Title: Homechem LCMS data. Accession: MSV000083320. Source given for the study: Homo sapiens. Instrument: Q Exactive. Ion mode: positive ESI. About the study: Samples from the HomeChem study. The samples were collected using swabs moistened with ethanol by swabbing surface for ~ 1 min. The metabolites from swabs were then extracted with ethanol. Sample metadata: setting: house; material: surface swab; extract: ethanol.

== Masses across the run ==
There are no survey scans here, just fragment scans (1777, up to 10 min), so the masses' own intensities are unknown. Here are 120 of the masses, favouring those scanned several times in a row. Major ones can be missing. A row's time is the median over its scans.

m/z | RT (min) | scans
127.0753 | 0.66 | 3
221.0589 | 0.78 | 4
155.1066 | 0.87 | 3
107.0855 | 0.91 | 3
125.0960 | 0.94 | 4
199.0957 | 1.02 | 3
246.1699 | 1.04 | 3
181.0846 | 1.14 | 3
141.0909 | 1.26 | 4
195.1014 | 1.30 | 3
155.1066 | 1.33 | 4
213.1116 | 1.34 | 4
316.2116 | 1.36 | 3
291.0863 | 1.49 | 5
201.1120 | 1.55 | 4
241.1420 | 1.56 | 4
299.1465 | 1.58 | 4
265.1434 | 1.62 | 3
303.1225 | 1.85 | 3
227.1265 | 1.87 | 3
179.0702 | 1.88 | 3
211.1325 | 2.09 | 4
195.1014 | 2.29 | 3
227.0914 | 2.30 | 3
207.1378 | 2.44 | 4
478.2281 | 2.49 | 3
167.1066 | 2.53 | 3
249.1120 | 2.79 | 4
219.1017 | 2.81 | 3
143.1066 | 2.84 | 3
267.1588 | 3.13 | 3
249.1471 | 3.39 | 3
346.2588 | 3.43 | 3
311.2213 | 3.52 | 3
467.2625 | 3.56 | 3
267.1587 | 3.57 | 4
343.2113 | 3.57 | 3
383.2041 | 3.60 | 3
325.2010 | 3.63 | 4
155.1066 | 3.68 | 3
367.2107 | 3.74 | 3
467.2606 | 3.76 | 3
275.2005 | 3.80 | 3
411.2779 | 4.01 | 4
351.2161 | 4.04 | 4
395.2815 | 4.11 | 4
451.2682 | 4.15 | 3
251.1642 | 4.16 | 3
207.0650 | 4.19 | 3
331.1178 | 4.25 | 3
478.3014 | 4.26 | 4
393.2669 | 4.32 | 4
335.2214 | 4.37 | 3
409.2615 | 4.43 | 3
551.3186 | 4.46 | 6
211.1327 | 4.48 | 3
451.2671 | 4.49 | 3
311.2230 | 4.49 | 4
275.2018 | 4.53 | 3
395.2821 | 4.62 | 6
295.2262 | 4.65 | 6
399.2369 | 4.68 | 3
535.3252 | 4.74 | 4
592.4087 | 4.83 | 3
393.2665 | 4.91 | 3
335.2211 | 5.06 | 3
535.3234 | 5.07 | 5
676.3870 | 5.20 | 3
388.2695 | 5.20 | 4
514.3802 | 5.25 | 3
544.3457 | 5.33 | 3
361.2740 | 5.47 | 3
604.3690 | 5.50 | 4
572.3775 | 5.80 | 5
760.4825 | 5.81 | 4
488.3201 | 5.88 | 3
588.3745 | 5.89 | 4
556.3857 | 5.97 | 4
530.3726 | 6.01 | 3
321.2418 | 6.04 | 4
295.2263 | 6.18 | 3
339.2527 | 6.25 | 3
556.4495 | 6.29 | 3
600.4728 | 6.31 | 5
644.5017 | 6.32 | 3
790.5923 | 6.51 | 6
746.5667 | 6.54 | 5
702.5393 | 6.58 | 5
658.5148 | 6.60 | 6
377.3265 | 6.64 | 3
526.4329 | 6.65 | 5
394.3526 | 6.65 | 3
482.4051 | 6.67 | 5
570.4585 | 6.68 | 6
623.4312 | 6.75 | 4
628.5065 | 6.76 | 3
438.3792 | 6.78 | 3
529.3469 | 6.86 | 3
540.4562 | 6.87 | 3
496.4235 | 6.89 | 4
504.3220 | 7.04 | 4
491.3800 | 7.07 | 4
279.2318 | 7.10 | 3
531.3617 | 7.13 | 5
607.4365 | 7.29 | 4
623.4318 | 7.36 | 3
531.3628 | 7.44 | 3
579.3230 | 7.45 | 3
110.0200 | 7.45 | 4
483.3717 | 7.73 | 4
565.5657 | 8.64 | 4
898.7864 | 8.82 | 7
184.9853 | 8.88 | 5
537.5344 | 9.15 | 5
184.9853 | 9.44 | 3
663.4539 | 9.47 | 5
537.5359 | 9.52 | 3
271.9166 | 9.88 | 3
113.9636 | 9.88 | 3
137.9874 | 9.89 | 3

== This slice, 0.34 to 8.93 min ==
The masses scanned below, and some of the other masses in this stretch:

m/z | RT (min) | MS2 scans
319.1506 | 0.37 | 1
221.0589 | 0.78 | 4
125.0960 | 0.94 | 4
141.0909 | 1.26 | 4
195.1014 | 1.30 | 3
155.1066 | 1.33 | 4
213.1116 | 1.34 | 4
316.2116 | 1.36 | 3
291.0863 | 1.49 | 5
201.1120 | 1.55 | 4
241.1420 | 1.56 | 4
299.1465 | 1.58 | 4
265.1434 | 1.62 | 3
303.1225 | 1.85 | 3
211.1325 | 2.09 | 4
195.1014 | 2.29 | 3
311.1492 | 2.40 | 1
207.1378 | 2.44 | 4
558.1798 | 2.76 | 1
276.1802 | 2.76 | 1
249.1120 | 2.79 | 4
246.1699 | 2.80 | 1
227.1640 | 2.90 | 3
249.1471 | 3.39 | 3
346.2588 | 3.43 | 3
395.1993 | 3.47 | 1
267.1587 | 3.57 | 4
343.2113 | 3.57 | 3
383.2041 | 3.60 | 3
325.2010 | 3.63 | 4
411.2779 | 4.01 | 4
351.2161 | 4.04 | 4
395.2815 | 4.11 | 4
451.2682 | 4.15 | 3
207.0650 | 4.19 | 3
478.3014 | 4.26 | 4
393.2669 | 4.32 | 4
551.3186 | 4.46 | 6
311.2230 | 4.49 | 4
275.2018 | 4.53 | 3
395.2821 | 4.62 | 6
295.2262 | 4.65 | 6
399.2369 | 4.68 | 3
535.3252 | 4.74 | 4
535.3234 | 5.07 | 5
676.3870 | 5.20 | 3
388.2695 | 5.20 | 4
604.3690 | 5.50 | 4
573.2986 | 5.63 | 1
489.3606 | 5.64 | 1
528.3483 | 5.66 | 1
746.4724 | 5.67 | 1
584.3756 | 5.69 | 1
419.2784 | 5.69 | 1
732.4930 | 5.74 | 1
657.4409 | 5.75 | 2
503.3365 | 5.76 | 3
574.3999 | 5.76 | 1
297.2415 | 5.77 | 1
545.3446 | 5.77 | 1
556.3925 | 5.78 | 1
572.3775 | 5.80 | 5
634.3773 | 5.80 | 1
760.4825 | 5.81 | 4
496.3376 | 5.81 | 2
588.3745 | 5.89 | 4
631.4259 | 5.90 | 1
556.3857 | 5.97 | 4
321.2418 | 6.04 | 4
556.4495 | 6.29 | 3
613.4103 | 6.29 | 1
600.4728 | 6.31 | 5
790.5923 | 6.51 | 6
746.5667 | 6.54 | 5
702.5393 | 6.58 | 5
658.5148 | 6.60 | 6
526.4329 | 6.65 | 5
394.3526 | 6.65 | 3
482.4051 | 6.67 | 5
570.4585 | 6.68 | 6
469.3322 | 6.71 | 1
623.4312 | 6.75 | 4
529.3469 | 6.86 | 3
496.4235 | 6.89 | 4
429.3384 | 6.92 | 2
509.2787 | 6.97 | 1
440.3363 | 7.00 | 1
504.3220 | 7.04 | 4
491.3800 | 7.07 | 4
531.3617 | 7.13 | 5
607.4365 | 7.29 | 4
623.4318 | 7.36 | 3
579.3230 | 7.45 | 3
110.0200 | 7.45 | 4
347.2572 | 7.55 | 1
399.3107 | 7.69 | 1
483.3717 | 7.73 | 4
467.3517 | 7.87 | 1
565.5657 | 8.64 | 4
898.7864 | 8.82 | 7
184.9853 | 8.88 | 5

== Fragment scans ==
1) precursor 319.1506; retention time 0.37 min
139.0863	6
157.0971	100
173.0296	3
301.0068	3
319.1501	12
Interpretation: Best ion formula, uncertain: C13H23N2O7+.
Peak assignments:
  139.0863 C7H11N2O+
  157.0971 C7H13N2O2+
  319.1501 C13H23N2O7+ (precursor)

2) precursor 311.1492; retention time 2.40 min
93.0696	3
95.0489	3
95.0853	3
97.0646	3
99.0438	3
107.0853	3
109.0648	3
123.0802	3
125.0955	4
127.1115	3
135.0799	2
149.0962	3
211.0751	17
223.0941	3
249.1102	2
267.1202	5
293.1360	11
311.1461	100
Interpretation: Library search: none. No confident formula. Neutral losses: C6H10O5 to 149.0962. Fragments with one fitting formula: 149.0962 C10H13O+, 127.1115 C8H15O+, 109.0648 C7H9O+, 107.0853 C8H11+, 99.0438 C5H7O2+, 97.0646 C6H9O+, 95.0853 C7H11+, 95.0489 C6H7O+, 93.0696 C7H9+.

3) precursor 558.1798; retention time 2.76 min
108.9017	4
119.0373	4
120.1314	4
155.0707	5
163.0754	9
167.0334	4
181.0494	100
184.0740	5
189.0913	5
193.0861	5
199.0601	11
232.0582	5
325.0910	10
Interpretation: Tentatively COc1cc(C(=O)OCC2OC(OC(=O)c3cc(OC)c(O)c(OC)c3)C(O)C(O)C2O)cc(OC)c1O or a related isomer (C24H28O14, [M+NH4]+).
Peak assignments:
  155.0707 C8H11O3+
  163.0754 C10H11O2+
  167.0334 C8H7O4+
  181.0494 C9H9O4+
  189.0913 C12H13O2+
  193.0861 C11H13O3+
  199.0601 C9H11O5+
  325.0910 C15H17O8+

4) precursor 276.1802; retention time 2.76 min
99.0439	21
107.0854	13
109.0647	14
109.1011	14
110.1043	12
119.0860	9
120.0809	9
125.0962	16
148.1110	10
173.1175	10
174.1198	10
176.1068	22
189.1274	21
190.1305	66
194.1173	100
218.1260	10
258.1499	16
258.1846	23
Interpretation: C13H26NO5+; most likely C13H25NO5 as [M+H]+. No structure assigned. This scan alone may not settle the call.
Peak assignments:
  99.0439 C5H7O2+
  107.0854 C8H11+
  109.0647 C7H9O+
  109.1011 C8H13+
  119.0860 C9H11+
  120.0809 C8H10N+
  148.1110 C10H14N+
  173.1175 C9H17O3+
  176.1068 C11H14NO+
  194.1173 C11H16NO2+

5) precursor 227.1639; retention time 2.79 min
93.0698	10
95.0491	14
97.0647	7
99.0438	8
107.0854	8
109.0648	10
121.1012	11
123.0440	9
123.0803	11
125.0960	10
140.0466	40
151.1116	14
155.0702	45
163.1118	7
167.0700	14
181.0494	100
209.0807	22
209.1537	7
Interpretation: C13H23O3+; most likely C13H22O3 as [M+H]+. No structure assigned.

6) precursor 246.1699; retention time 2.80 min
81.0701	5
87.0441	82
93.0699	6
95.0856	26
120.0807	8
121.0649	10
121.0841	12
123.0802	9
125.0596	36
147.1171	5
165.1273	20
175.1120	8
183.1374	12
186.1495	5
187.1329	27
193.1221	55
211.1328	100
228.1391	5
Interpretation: C12H24NO4+; most likely C12H20O4 as [M+NH4]+. No structure assigned.
Peak assignments:
  81.0701 C6H9+
  87.0441 C4H7O2+
  93.0699 C7H9+
  95.0856 C7H11+
  121.0649 C8H9O+
  125.0596 C7H9O2+
  147.1171 C11H15+
  165.1273 C11H17O+
  175.1120 C12H15O+
  183.1374 C11H19O2+ (loss of CH5NO2)
  186.1495 C10H20NO2+ (loss of C2H4O2)
  187.1329 C10H19O3+ (loss of C2H5NO)
  193.1221 C12H17O2+ (loss of 2 H2O + NH3)
  211.1328 C12H19O3+ (loss of H2O + NH3)

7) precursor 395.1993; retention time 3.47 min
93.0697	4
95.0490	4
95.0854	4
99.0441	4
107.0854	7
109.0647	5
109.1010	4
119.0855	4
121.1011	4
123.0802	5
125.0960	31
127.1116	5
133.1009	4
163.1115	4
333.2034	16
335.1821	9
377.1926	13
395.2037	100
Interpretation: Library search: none. No confident formula. Fragments with one fitting formula: 163.1115 C11H15O+, 127.1116 C8H15O+, 119.0855 C9H11+, 109.1010 C8H13+, 109.0647 C7H9O+, 107.0854 C8H11+, 99.0441 C5H7O2+, 95.0854 C7H11+, 95.0490 C6H7O+, 93.0697 C7H9+.

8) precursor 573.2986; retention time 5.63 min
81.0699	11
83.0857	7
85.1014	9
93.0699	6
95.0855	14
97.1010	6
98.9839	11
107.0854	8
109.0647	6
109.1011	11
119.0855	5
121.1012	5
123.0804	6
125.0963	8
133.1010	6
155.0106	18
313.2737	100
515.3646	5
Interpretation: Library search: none. Ranked ion formulas (unconfirmed): C32H46O7P+ 0.08. Fragments with one fitting formula: 119.0855 C9H11+, 109.1011 C8H13+, 109.0647 C7H9O+, 107.0854 C8H11+, 97.1010 C7H13+, 95.0855 C7H11+, 93.0699 C7H9+, 85.1014 C6H13+, 83.0857 C6H11+, 81.0699 C6H9+.

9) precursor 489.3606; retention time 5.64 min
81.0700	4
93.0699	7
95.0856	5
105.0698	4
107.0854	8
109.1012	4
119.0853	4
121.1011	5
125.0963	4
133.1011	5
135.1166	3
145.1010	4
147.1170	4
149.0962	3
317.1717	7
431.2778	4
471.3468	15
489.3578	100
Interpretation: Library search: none. No confident formula. Fragments with one fitting formula: 149.0962 C10H13O+, 147.1170 C11H15+, 145.1010 C11H13+, 135.1166 C10H15+, 119.0853 C9H11+, 109.1012 C8H13+, 107.0854 C8H11+, 105.0698 C8H9+, 95.0856 C7H11+, 93.0699 C7H9+, 81.0700 C6H9+.

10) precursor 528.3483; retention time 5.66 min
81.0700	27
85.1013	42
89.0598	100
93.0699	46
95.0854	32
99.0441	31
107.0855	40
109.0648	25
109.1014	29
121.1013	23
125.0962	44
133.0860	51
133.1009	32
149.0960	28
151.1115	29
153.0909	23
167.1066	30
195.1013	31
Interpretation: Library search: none. No confident formula. Fragments with one fitting formula: 151.1115 C10H15O+, 149.0960 C10H13O+, 109.1014 C8H13+, 109.0648 C7H9O+, 107.0855 C8H11+, 99.0441 C5H7O2+, 95.0854 C7H11+, 93.0699 C7H9+, 89.0598 C4H9O2+, 85.1013 C6H13+, 81.0700 C6H9+.

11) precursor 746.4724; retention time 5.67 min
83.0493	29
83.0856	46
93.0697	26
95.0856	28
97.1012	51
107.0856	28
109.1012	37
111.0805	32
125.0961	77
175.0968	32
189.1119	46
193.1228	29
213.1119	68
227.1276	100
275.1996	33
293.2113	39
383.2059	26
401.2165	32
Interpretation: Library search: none. No confident formula. Fragments with one fitting formula: 111.0805 C7H11O+, 109.1012 C8H13+, 107.0856 C8H11+, 97.1012 C7H13+, 95.0856 C7H11+, 93.0697 C7H9+, 83.0856 C6H11+, 83.0493 C5H7O+.

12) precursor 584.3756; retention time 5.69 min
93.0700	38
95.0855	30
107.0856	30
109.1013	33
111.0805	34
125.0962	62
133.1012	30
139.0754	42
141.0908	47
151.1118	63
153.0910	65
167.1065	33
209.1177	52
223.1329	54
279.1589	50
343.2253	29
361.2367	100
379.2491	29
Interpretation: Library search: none. Ranked ion formulas (unconfirmed): C38H50NO4+ 0.12. Fragments with one fitting formula: 151.1118 C10H15O+, 141.0908 C8H13O2+, 111.0805 C7H11O+, 109.1013 C8H13+, 107.0856 C8H11+, 95.0855 C7H11+, 93.0700 C7H9+.

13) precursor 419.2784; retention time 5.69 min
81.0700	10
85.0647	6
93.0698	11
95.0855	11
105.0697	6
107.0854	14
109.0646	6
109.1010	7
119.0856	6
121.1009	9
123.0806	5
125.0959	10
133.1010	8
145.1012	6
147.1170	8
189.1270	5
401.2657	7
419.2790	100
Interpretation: Best ion formula, uncertain: C25H39O5+. This spectrum alone may not be enough to confirm it.
Peak assignments:
  81.0700 C6H9+
  85.0647 C5H9O+
  93.0698 C7H9+
  95.0855 C7H11+
  105.0697 C8H9+
  107.0854 C8H11+
  109.0646 C7H9O+
  109.1010 C8H13+
  119.0856 C9H11+
  145.1012 C11H13+
  147.1170 C11H15+
  189.1270 C13H17O+
  419.2790 C25H39O5+ (precursor)

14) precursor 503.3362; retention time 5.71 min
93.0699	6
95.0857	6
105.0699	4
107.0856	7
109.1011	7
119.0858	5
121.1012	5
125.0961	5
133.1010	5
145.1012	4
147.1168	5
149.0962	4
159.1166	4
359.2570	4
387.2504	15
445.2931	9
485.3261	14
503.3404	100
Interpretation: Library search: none. No confident formula. Neutral losses: H2O to 485.3261. Fragments with one fitting formula: 159.1166 C12H15+, 149.0962 C10H13O+, 147.1168 C11H15+, 145.1012 C11H13+, 119.0858 C9H11+, 109.1011 C8H13+, 107.0856 C8H11+, 105.0699 C8H9+, 95.0857 C7H11+, 93.0699 C7H9+.

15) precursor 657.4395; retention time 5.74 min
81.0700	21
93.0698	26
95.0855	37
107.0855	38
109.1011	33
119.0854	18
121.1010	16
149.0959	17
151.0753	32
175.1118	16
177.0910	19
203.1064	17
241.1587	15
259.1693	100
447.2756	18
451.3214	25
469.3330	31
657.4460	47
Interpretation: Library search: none. No confident formula. Fragments with one fitting formula: 149.0959 C10H13O+, 119.0854 C9H11+, 109.1011 C8H13+, 107.0855 C8H11+, 95.0855 C7H11+, 93.0698 C7H9+, 81.0700 C6H9+.

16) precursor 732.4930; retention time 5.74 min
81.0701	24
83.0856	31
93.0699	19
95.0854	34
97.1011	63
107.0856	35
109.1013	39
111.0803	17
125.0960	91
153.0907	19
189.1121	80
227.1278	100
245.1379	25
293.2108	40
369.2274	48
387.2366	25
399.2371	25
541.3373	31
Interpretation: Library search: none. Ranked ion formulas (unconfirmed): C42H71NO7P+ 0.13. Fragments with one fitting formula: 111.0803 C7H11O+, 109.1013 C8H13+, 107.0856 C8H11+, 97.1011 C7H13+, 95.0854 C7H11+, 93.0699 C7H9+, 83.0856 C6H11+, 81.0701 C6H9+.

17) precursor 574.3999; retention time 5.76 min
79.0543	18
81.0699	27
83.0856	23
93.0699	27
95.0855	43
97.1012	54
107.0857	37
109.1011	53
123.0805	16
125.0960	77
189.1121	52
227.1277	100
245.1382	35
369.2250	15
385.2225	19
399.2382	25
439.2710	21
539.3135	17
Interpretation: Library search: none. No confident formula. Fragments with one fitting formula: 109.1011 C8H13+, 107.0857 C8H11+, 97.1012 C7H13+, 95.0855 C7H11+, 93.0699 C7H9+, 83.0856 C6H11+, 81.0699 C6H9+, 79.0543 C6H7+.

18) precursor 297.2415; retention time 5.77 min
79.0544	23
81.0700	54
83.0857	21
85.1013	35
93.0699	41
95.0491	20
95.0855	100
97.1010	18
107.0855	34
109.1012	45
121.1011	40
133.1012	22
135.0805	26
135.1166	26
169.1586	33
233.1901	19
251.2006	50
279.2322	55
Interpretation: A weak lead: FA 18:2;O, C18H32O3, [M+H]+.
Peak assignments:
  79.0544 C6H7+
  81.0700 C6H9+
  83.0857 C6H11+
  85.1013 C6H13+
  93.0699 C7H9+
  95.0491 C6H7O+
  95.0855 C7H11+
  97.1010 C7H13+
  107.0855 C8H11+
  109.1012 C8H13+
  135.1166 C10H15+
  169.1586 C11H21O+
  233.1901 C16H25O+
  251.2006 C16H27O2+ (loss of C2H6O)
  279.2322 C18H31O2+ (loss of H2O)

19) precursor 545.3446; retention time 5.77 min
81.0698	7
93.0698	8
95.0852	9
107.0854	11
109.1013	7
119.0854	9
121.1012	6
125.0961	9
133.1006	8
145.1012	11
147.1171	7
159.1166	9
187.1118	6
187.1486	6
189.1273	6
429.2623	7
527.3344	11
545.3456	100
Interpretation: C30H50NaO7+; most likely C30H50O7 as [M+Na]+. No structure assigned.
Peak assignments:
  81.0698 C6H9+
  93.0698 C7H9+
  95.0852 C7H11+
  107.0854 C8H11+
  109.1013 C8H13+
  119.0854 C9H11+
  145.1012 C11H13+
  147.1171 C11H15+
  159.1166 C12H15+
  187.1118 C13H15O+
  187.1486 C14H19+
  189.1273 C13H17O+
  429.2623 C24H38NaO5+
  527.3344 C30H48NaO6+ (loss of H2O)
  545.3456 C30H50NaO7+ (precursor)

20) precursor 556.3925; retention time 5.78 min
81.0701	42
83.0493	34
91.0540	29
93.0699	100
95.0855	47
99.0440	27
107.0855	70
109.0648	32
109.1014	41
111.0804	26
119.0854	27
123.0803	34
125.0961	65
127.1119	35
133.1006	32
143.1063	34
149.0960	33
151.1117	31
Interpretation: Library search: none. No confident formula. Fragments with one fitting formula: 151.1117 C10H15O+, 149.0960 C10H13O+, 143.1063 C8H15O2+, 127.1119 C8H15O+, 119.0854 C9H11+, 111.0804 C7H11O+, 109.1014 C8H13+, 109.0648 C7H9O+, 107.0855 C8H11+, 99.0440 C5H7O2+, 95.0855 C7H11+, 93.0699 C7H9+, 91.0540 C7H7+, 83.0493 C5H7O+, 81.0701 C6H9+.

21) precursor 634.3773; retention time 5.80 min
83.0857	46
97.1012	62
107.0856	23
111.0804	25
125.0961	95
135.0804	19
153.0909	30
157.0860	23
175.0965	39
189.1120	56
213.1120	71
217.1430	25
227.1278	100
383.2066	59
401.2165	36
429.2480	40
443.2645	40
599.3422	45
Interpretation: C31H56NO12+; most likely C31H52O12 as [M+NH4]+. No structure assigned.
Peak assignments:
  83.0857 C6H11+
  97.1012 C7H13+
  107.0856 C8H11+
  111.0804 C7H11O+
  153.0909 C9H13O2+
  157.0860 C8H13O3+
  175.0965 C8H15O4+
  189.1120 C9H17O4+
  213.1120 C11H17O4+
  217.1430 C11H21O4+
  227.1278 C12H19O4+
  383.2066 C20H31O7+
  401.2165 C20H33O8+
  429.2480 C22H37O8+
  443.2645 C23H39O8+
  599.3422 C31H51O11+ (loss of H2O + NH3)

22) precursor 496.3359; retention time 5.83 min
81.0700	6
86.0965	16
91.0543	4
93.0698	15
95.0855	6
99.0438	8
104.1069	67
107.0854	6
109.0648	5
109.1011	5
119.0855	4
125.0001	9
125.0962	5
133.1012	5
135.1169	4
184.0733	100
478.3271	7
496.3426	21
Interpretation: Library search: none. No confident formula. Fragments with one fitting formula: 109.1011 C8H13+, 107.0854 C8H11+, 104.1069 C5H14NO+, 99.0438 C5H7O2+, 95.0855 C7H11+, 93.0698 C7H9+, 86.0965 C5H12N+, 81.0700 C6H9+.

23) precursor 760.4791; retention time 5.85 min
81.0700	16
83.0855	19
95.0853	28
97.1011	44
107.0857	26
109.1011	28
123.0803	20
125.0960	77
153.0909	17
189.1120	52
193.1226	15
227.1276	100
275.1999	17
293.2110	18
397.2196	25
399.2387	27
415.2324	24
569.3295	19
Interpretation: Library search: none. No confident formula. Fragments with one fitting formula: 109.1011 C8H13+, 107.0857 C8H11+, 97.1011 C7H13+, 95.0853 C7H11+, 83.0855 C6H11+, 81.0700 C6H9+.

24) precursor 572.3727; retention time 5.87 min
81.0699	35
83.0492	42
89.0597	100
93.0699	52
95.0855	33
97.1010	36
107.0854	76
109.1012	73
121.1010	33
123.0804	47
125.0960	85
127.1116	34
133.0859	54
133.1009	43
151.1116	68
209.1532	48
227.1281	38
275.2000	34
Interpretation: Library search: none. No confident formula. Fragments with one fitting formula: 151.1116 C10H15O+, 127.1116 C8H15O+, 109.1012 C8H13+, 107.0854 C8H11+, 97.1010 C7H13+, 95.0855 C7H11+, 93.0699 C7H9+, 89.0597 C4H9O2+, 83.0492 C5H7O+, 81.0699 C6H9+.

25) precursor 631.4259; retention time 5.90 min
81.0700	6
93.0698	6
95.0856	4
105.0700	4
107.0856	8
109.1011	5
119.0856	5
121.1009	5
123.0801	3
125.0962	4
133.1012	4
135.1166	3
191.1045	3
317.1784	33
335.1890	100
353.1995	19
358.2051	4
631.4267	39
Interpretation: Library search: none. Ranked ion formulas (unconfirmed): C43H55N2O2+ 0.29. Fragments with one fitting formula: 119.0856 C9H11+, 107.0856 C8H11+, 93.0698 C7H9+, 81.0700 C6H9+.

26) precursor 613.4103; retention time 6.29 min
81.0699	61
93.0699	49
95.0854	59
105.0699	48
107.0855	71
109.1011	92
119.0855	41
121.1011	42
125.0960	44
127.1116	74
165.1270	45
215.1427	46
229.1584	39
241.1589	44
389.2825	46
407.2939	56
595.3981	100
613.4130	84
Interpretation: The ion is C37H57O7+.
Peak assignments:
  81.0699 C6H9+
  93.0699 C7H9+
  95.0854 C7H11+
  105.0699 C8H9+
  107.0855 C8H11+
  109.1011 C8H13+
  119.0855 C9H11+
  127.1116 C8H15O+
  165.1270 C11H17O+
  215.1427 C15H19O+
  229.1584 C16H21O+
  241.1589 C17H21O+
  389.2825 C28H37O+
  407.2939 C28H39O2+
  595.3981 C37H55O6+ (loss of H2O)
  613.4130 C37H57O7+ (precursor)

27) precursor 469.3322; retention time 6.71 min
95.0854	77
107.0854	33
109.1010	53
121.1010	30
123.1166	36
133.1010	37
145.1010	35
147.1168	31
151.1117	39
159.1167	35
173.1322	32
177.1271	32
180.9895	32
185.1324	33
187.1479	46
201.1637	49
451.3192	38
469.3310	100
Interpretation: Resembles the [M+H-H2O]+ spectrum of Alisol B 23-acetate (CC(=O)OC(CC(C)C1=C2CC(O)C3C4(C)CCC(=O)C(C)(C)C4CCC3(C)C2(C)CC1)C1OC1(C)C, m/z 497.3625); the precursor differs by -C2H4. Ion formula C30H45O4+. The formula is firmer than the structure.
Peak assignments:
  95.0854 C7H11+
  107.0854 C8H11+
  109.1010 C8H13+
  123.1166 C9H15+
  145.1010 C11H13+
  147.1168 C11H15+
  159.1167 C12H15+
  173.1322 C13H17+
  177.1271 C12H17O+
  185.1324 C14H17+
  187.1479 C14H19+
  201.1637 C15H21+
  469.3310 C30H45O4+ (precursor)

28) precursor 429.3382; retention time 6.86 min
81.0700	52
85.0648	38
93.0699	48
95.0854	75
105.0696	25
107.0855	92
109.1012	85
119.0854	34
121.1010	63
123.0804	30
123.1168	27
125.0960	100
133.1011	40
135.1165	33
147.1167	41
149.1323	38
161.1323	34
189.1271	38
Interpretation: Formula only (level 4): ion C28H45O3+; adduct uncertain.
Peak assignments:
  81.0700 C6H9+
  85.0648 C5H9O+
  93.0699 C7H9+
  95.0854 C7H11+
  105.0696 C8H9+
  107.0855 C8H11+
  109.1012 C8H13+
  119.0854 C9H11+
  123.1168 C9H15+
  135.1165 C10H15+
  147.1167 C11H15+
  149.1323 C11H17+
  161.1323 C12H17+
  189.1271 C13H17O+

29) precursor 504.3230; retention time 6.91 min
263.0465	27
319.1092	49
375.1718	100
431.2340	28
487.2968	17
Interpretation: [M+NH4]+ of C29H43O4P; best candidate, uncertain: CC(C)(C)c1cc2c(c(C(C)(C)C)c1)OP(=O)(O)Oc1c(cc(C(C)(C)C)cc1C(C)(C)C)C2.
Peak assignments:
  263.0465 C13H12O4P+
  319.1092 C17H20O4P+
  375.1718 C21H28O4P+
  431.2340 C25H36O4P+ (loss of C4H11N)
  487.2968 C29H44O4P+ (loss of NH3)
Candidates for C29H43O4P [M+NH4]+, with the chance of each:
  CC(C)(C)c1cc2c(c(C(C)(C)C)c1)OP(=O)(O)Oc1c(cc(C(C)(C)C)cc1C(C)(C)C)C2 (0.63)
  none of these (0.37)

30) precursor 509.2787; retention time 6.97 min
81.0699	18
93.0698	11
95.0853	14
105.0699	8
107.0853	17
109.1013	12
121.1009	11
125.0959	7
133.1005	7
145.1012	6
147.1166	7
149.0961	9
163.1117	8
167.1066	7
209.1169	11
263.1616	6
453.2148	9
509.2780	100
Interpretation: Comes out with scan 29, and together they fit one molecule, C29H43O4P, as [M+NH4]+ there and [M+Na]+ here. [M+Na]+ of C29H43O4P; best candidate, uncertain: CC(C)(C)c1cc2c(c(C(C)(C)C)c1)OP(=O)(O)Oc1c(cc(C(C)(C)C)cc1C(C)(C)C)C2. This ion alone may not settle the call.
Peak assignments:
  81.0699 C6H9+
  93.0698 C7H9+
  95.0853 C7H11+
  105.0699 C8H9+
  107.0853 C8H11+
  109.1013 C8H13+
  145.1012 C11H13+
  147.1166 C11H15+
  149.0961 C10H13O+
  163.1117 C11H15O+
  453.2148 C25H35NaO4P+ (loss of C4H8)
  509.2780 C29H43NaO4P+ (precursor)

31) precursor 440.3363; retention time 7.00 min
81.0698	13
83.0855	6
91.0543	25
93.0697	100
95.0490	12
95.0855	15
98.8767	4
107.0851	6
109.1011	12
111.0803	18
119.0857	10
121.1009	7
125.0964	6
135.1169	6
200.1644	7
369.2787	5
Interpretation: Best ion formula, uncertain: C25H46NO5+.
Peak assignments:
  81.0698 C6H9+
  83.0855 C6H11+
  91.0543 C7H7+
  93.0697 C7H9+
  95.0490 C6H7O+
  95.0855 C7H11+
  107.0851 C8H11+
  109.1011 C8H13+
  111.0803 C7H11O+
  119.0857 C9H11+
  135.1169 C10H15+
  200.1644 C11H22NO2+
  369.2787 C25H37O2+

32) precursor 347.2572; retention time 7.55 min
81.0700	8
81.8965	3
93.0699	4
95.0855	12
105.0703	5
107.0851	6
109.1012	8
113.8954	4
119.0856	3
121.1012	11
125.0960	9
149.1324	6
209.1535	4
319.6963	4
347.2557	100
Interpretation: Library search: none. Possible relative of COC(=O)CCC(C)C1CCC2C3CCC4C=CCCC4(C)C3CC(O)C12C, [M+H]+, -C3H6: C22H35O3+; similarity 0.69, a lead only. Ranked ion formulas (unconfirmed): C22H35O3+ 0.83. Under C22H35O3+: peaks explained: 209.1535 C13H21O2+, 149.1324 C11H17+, 119.0856 C9H11+, 109.1012 C8H13+, 107.0851 C8H11+, 105.0703 C8H9+, 95.0855 C7H11+, 93.0699 C7H9+, 81.0700 C6H9+.

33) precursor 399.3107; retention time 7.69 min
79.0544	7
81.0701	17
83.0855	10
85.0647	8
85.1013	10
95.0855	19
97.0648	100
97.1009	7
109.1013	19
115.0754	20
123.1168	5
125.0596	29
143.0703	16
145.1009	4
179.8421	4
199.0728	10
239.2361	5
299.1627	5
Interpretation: Best ion formula, uncertain: C23H43O5+.
Peak assignments:
  79.0544 C6H7+
  81.0701 C6H9+
  83.0855 C6H11+
  85.0647 C5H9O+
  85.1013 C6H13+
  95.0855 C7H11+
  97.0648 C6H9O+
  97.1009 C7H13+
  109.1013 C8H13+
  115.0754 C6H11O2+
  123.1168 C9H15+
  125.0596 C7H9O2+
  143.0703 C7H11O3+
  145.1009 C11H13+
  239.2361 C16H31O+

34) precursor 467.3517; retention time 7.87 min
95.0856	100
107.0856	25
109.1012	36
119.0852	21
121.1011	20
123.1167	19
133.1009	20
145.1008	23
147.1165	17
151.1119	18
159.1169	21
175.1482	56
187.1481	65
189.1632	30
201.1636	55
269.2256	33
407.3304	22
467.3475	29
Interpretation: The ion is C31H47O3+.
Peak assignments:
  95.0856 C7H11+
  107.0856 C8H11+
  109.1012 C8H13+
  119.0852 C9H11+
  123.1167 C9H15+
  145.1008 C11H13+
  147.1165 C11H15+
  151.1119 C10H15O+
  159.1169 C12H15+
  175.1482 C13H19+
  187.1481 C14H19+
  189.1632 C14H21+
  201.1636 C15H21+
  269.2256 C20H29+
  407.3304 C29H43O+ (loss of C2H4O2)
  467.3475 C31H47O3+ (precursor)

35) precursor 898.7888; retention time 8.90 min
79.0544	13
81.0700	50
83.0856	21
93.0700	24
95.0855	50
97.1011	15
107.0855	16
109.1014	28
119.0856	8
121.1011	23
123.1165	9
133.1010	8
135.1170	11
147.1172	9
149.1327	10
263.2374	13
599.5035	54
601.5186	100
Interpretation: [M+NH4]+ of TG 54:5, C57H100O6 (rule-based lipid annotation).
Peak assignments:
  79.0544 C6H7+
  81.0700 C6H9+
  83.0856 C6H11+
  93.0700 C7H9+
  95.0855 C7H11+
  97.1011 C7H13+
  107.0855 C8H11+
  109.1014 C8H13+
  119.0856 C9H11+
  123.1165 C9H15+
  135.1170 C10H15+
  147.1172 C11H15+
  149.1327 C11H17+
  263.2374 C18H31O+
  599.5035 C39H67O4+
  601.5186 C39H69O4+

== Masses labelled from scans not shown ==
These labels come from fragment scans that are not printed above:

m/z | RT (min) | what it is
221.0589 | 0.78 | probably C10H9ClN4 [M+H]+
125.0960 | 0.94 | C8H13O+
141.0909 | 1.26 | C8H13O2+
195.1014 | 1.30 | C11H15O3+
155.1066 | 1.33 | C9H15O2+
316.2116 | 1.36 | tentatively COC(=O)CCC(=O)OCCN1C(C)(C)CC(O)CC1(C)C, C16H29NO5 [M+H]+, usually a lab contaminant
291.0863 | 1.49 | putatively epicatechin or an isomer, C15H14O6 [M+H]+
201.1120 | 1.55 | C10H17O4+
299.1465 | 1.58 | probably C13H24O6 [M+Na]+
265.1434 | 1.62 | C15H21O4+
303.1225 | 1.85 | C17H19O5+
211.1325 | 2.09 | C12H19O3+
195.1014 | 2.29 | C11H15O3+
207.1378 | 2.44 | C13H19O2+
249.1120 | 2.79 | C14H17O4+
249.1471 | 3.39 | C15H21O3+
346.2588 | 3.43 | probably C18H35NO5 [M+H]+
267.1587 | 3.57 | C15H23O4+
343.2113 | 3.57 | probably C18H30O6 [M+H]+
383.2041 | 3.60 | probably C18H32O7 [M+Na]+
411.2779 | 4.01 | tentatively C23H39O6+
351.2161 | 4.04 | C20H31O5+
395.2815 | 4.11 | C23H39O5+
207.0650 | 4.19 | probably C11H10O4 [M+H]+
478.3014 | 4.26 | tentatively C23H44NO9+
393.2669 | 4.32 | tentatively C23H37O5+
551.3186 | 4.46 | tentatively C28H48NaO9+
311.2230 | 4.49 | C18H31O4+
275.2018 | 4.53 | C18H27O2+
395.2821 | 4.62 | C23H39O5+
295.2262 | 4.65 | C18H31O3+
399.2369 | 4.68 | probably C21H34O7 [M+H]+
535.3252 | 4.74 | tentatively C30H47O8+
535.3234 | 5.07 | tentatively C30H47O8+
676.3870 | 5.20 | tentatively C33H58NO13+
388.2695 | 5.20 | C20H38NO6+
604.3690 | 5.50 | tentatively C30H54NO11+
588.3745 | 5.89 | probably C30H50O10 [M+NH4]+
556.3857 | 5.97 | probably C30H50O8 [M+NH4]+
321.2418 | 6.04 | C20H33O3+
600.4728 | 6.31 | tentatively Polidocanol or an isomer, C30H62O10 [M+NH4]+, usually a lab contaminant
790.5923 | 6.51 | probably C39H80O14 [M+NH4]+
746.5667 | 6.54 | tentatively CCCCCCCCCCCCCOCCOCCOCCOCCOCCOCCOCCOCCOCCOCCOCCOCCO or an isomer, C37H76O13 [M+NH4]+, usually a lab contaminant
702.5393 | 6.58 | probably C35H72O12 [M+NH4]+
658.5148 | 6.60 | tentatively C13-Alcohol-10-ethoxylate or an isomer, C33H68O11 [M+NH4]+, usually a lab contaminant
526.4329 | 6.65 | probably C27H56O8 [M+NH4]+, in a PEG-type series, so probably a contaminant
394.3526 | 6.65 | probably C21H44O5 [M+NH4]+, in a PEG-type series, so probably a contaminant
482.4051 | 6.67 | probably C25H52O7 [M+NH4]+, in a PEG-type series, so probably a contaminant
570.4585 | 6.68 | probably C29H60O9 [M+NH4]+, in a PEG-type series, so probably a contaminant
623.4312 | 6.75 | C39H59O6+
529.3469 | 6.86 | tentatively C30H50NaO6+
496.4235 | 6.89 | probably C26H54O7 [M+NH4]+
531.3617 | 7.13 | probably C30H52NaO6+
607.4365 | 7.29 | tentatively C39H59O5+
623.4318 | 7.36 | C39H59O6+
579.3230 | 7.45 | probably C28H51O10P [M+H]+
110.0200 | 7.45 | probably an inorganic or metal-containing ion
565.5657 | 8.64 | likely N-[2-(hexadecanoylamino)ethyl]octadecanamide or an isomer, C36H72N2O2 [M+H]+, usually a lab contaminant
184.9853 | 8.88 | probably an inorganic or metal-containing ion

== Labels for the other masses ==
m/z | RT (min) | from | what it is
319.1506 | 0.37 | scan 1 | tentatively C13H23N2O7+
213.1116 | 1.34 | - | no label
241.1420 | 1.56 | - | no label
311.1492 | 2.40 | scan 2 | no label
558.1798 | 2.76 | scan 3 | tentatively COc1cc(C(=O)OCC2OC(OC(=O)c3cc(OC)c(O)c(OC)c3)C(O)C(O)C2O)cc(OC)c1O or an isomer, C24H28O14 [M+NH4]+
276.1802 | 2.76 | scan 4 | probably C13H25NO5 [M+H]+
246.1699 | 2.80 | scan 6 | probably C12H20O4 [M+NH4]+
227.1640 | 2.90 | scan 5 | probably C13H22O3 [M+H]+
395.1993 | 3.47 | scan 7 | no label
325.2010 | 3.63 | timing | probably [M+H-H2O]+ of the molecule that gives 343.2113 (C18H30O6)
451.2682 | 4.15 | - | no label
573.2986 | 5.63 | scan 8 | no label
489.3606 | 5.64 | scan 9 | no label
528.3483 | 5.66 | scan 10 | no label
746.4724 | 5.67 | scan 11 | no label
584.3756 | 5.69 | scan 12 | no label
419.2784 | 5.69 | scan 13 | tentatively C25H39O5+
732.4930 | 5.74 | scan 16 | no label
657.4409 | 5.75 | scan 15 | no label
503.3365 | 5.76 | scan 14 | no label
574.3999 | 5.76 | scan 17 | no label
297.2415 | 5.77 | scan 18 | tentatively FA 18:2;O, C18H32O3 [M+H]+
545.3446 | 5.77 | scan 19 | probably C30H50O7 [M+Na]+
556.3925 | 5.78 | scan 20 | no label
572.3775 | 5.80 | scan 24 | no label
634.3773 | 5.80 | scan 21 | probably C31H52O12 [M+NH4]+
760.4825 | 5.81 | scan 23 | no label
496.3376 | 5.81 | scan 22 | no label
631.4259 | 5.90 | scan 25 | no label
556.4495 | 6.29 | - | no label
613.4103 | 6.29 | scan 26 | C37H57O7+
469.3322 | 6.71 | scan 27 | C30H45O4+
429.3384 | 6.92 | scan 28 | C28H45O3+
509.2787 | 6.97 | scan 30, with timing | probably [M+Na]+ of the molecule that gives 504.3220 (C29H43O4P), usually a lab contaminant
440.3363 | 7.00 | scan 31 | tentatively C25H46NO5+
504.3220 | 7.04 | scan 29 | tentatively CC(C)(C)c1cc2c(c(C(C)(C)C)c1)OP(=O)(O)Oc1c(cc(C(C)(C)C)cc1C(C)(C)C)C2, C29H43O4P [M+NH4]+, usually a lab contaminant
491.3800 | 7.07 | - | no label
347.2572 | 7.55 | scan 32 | no label
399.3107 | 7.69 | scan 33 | tentatively C23H43O5+
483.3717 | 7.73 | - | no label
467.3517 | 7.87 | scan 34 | C31H47O3+
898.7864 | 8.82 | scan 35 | TG 54:5, C57H100O6 [M+NH4]+

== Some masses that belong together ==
- At 3.57 min, 2 masses probably come from one molecule, C18H30O6: 343.2113 [M+H]+ and 325.2010 [M+H-H2O]+.
- At 7.04 min, 2 masses probably come from one molecule, tentatively CC(C)(C)c1cc2c(c(C(C)(C)C)c1)OP(=O)(O)Oc1c(cc(C(C)(C)C)cc1C(C)(C)C)C2 (C29H43O4P), usually a lab contaminant: 504.3220 [M+NH4]+ and 509.2787 [M+Na]+.